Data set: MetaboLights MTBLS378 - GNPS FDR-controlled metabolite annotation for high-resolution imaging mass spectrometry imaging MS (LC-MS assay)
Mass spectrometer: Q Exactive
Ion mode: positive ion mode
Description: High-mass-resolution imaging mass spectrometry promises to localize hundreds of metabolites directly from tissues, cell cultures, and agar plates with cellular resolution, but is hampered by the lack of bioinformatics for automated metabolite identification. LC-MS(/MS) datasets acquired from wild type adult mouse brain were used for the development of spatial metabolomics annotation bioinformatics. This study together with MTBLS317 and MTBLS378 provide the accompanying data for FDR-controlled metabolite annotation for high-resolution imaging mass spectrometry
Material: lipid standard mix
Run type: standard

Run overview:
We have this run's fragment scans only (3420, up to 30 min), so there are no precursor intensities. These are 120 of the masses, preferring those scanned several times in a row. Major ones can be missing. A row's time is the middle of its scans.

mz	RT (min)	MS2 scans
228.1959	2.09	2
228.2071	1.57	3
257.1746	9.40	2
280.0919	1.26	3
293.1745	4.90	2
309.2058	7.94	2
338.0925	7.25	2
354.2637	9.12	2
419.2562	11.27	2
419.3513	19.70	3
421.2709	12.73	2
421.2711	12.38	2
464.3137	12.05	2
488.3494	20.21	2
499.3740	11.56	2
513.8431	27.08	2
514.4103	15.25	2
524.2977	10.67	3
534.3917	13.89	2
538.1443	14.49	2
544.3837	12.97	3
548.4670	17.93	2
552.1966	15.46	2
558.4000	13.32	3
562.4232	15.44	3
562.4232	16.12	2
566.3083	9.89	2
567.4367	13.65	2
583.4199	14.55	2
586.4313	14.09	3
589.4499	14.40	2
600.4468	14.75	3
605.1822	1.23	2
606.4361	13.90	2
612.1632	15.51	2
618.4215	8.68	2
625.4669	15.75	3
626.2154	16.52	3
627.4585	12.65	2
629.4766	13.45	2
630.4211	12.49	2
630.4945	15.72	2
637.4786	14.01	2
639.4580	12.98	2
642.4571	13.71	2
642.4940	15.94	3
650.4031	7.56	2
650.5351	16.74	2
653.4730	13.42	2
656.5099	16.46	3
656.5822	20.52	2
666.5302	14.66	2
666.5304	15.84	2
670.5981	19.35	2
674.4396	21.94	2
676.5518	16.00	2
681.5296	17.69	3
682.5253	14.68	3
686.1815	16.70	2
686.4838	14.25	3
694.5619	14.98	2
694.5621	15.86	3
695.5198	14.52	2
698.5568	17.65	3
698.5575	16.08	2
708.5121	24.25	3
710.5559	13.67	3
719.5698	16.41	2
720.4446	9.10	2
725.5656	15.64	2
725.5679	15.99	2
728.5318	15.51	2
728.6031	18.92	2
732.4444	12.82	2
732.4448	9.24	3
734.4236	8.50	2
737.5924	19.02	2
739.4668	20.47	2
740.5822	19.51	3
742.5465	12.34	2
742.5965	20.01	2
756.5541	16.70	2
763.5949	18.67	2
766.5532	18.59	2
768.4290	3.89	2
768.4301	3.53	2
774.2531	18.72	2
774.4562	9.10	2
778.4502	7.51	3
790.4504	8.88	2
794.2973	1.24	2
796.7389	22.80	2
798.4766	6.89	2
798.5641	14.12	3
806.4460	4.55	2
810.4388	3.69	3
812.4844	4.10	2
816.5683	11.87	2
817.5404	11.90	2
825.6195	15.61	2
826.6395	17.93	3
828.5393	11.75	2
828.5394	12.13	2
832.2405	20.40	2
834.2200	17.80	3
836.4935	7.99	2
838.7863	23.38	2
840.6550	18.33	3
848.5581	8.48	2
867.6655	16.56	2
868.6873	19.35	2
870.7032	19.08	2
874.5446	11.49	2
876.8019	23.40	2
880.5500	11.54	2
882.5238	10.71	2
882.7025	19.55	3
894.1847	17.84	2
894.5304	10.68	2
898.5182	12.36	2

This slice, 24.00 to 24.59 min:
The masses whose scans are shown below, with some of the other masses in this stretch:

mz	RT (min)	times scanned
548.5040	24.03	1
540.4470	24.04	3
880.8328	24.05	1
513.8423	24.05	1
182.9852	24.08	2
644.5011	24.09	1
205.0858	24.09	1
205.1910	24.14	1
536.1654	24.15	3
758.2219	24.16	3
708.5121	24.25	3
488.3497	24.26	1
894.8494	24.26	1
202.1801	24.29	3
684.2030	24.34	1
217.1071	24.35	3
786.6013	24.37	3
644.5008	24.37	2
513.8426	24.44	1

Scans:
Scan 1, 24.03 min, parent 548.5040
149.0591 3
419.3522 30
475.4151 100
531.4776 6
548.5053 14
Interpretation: [M+NH4]+ of C35H62O3; probably Irganox 1076, CCCCCCCCCCCCCCCCCCOC(=O)CCc1cc(C(C)(C)C)c(O)c(C(C)(C)C)c1 or a near isomer. (p = 0.75).
Assigned peaks: 419.3522 C27H47O3+ | 475.4151 C31H55O3+ loss of C4H11N | 531.4776 C35H63O3+ loss of NH3 | 548.5053 C35H66NO3+ (precursor)

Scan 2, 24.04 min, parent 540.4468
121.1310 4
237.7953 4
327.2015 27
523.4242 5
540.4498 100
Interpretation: Best ion formula, uncertain: C28H62NO8+. A better scan would help confirm this. (p = 0.70).
Candidates for C28H58O8 [M+NH4]+, with the chance of each: CCCCCCCCCCCCCCOCCOCCOCCOCCOCCOCCOCCO, p=0.30 | not listed, p=0.70
Assigned peaks: 327.2015 C14H31O8+ | 540.4498 C28H62NO8+ (precursor)

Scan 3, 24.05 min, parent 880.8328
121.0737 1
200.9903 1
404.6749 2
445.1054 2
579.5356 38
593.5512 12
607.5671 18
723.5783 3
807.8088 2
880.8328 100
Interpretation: [M+NH4]+ of TG 52:0, C55H106O6 (rule-based lipid annotation).
Assigned peaks: 579.5356 C37H71O4+ | 593.5512 C38H73O4+ | 607.5671 C39H75O4+ | 880.8328 C55H110NO6+ (precursor)

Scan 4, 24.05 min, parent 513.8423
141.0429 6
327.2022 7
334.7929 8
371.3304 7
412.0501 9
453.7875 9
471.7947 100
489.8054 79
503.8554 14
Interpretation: Reads as inorganic or metal-containing ion. (p = 0.80)

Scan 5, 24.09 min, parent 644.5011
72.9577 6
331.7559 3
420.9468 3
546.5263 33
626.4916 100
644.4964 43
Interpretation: Probably CerP 36:2;O2, C36H70NO6P, as [M+H]+. A better scan would help confirm this. (p = 0.71).
Assigned peaks: 546.5263 C36H68NO2+ loss of H3PO4 | 626.4916 C36H69NO5P+ loss of H2O | 644.4964 C36H71NO6P+ (precursor)

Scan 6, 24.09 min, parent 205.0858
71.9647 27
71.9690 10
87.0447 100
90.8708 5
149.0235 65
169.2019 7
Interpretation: [M+H-H2O]+ of C12H14O4, probably Monobutyl phthalate, CCCCOC(=O)c1ccccc1C(=O)O. A better scan would help confirm this. (p = 0.72).
Candidates for C12H14O4 [M+H-H2O]+, with the chance of each: Monobutyl phthalate, CCCCOC(=O)c1ccccc1C(=O)O, p=0.72 | not listed, p=0.28
Assigned peaks: 87.0447 C4H7O2+ | 149.0235 C8H5O3+ loss of C4H8

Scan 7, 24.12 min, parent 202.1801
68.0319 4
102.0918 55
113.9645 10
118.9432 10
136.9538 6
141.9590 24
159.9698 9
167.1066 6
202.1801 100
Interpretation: The ion is C11H24NO2+.

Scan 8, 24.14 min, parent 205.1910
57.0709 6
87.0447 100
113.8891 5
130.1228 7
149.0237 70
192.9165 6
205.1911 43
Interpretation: Small ions: 130.1228 C7H16NO+.

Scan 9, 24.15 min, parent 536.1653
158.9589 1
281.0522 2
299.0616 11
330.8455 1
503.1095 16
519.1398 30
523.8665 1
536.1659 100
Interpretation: Reads as siloxane background ion. A better scan would help confirm this. (p = 0.75)

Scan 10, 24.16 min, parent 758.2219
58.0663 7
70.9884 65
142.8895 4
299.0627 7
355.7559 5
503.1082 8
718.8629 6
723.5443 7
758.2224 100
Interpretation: Reads as siloxane background ion. A better scan would help confirm this. (p = 0.91)

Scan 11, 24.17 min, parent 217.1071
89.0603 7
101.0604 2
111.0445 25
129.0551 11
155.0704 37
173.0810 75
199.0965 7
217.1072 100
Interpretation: Ranked ion formulas (unconfirmed): C10H17O5+, score 0.67. The first would be C10H16O5 as [M+H]+. If C10H17O5+: peaks explained: 199.0965 C10H15O4+, 173.0810 C8H13O4+, 155.0704 C8H11O3+, 129.0551 C6H9O3+, 111.0445 C6H7O2+, 89.0603 C4H9O2+.

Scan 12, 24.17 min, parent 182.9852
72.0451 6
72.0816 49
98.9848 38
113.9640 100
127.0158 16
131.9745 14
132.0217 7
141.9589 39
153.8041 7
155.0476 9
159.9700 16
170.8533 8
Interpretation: Reads as inorganic or metal-containing ion. (p = 0.80)

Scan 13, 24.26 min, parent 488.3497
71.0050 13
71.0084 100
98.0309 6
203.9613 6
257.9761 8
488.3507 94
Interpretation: Best ion formula, uncertain: C26H51NO5P+. A better scan would help confirm this.

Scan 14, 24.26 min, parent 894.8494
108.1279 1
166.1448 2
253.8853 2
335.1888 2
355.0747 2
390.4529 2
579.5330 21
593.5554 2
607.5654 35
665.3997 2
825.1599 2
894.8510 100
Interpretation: [M+NH4]+ of TG 53:0, C56H108O6 (rule-based lipid annotation).
Assigned peaks: 579.5330 C37H71O4+ | 607.5654 C39H75O4+ | 894.8510 C56H112NO6+ (precursor)

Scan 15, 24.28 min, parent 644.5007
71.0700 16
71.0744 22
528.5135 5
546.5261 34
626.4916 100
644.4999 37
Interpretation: Probably CerP 36:2;O2, C36H70NO6P, as [M+H]+. A better scan would help confirm this. (p = 0.70).
Assigned peaks: 546.5261 C36H68NO2+ loss of H3PO4 | 626.4916 C36H69NO5P+ loss of H2O | 644.4999 C36H71NO6P+ (precursor)

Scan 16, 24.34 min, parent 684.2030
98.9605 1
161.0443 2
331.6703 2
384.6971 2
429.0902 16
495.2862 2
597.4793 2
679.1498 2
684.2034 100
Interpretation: Reads as siloxane background ion. A better scan would help confirm this. (p = 0.93)

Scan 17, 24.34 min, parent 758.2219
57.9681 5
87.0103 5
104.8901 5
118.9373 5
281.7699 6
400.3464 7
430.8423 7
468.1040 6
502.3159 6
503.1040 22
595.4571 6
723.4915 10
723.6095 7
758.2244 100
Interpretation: Reads as siloxane background ion. A better scan would help confirm this. (p = 0.93)

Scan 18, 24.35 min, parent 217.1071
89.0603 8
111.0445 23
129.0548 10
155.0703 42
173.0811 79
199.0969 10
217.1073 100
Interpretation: Best ion formula, uncertain: C10H17O5+. A better scan would help confirm this. (p = 0.75).
Candidates for C10H16O5 [M+H]+, with the chance of each: Lactone G (AA-DEG), O=C1CCCCC(=O)OCCOCCO1, p=0.39 | not listed, p=0.61
Assigned peaks: 89.0603 C4H9O2+ | 111.0445 C6H7O2+ | 129.0548 C6H9O3+ loss of C4H8O2 | 155.0703 C8H11O3+ loss of C2H6O2 | 173.0811 C8H13O4+ loss of C2H4O | 199.0969 C10H15O4+ loss of H2O | 217.1073 C10H17O5+ (precursor)

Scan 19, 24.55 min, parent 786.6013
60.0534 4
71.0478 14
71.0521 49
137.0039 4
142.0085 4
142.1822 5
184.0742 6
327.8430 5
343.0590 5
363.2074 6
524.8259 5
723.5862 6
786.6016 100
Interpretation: Best ion formula, uncertain: C44H85NO8P+. A better scan would help confirm this.

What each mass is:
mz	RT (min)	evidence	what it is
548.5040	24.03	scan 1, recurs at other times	likely Irganox 1076 or an isomer, C35H62O3 [M+NH4]+, usually a lab contaminant (perhaps background, or a peak's tail)
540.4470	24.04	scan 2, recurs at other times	tentatively C28H62NO8+ (perhaps background, or a peak's tail)
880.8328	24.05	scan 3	TG 52:0, C55H106O6 [M+NH4]+
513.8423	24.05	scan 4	probably an inorganic or metal-containing ion
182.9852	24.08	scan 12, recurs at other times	probably an inorganic or metal-containing ion (perhaps background, or a peak's tail)
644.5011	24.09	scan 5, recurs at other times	likely CerP 36:2;O2, C36H70NO6P [M+H]+ (perhaps background, or a peak's tail)
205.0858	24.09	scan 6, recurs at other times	likely Monobutyl phthalate, C12H14O4 [M+H-H2O]+, usually a lab contaminant (perhaps background, or a peak's tail)
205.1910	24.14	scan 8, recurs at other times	no label (perhaps background, or a peak's tail)
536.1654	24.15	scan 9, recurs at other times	probably a siloxane background ion (perhaps background, or a peak's tail)
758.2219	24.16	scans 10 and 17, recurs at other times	probably a siloxane background ion (perhaps background, or a peak's tail)
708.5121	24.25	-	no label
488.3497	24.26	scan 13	tentatively C26H51NO5P+
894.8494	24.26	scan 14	TG 53:0, C56H108O6 [M+NH4]+
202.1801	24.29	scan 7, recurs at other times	probably C11H24NO2+ (perhaps background, or a peak's tail)
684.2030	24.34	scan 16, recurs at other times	probably a siloxane background ion (perhaps background, or a peak's tail)
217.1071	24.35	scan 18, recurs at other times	tentatively C10H17O5+ (perhaps background, or a peak's tail)
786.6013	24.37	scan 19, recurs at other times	tentatively C44H85NO8P+ (perhaps background, or a peak's tail)
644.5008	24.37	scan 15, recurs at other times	likely CerP 36:2;O2, C36H70NO6P [M+H]+ (perhaps background, or a peak's tail)
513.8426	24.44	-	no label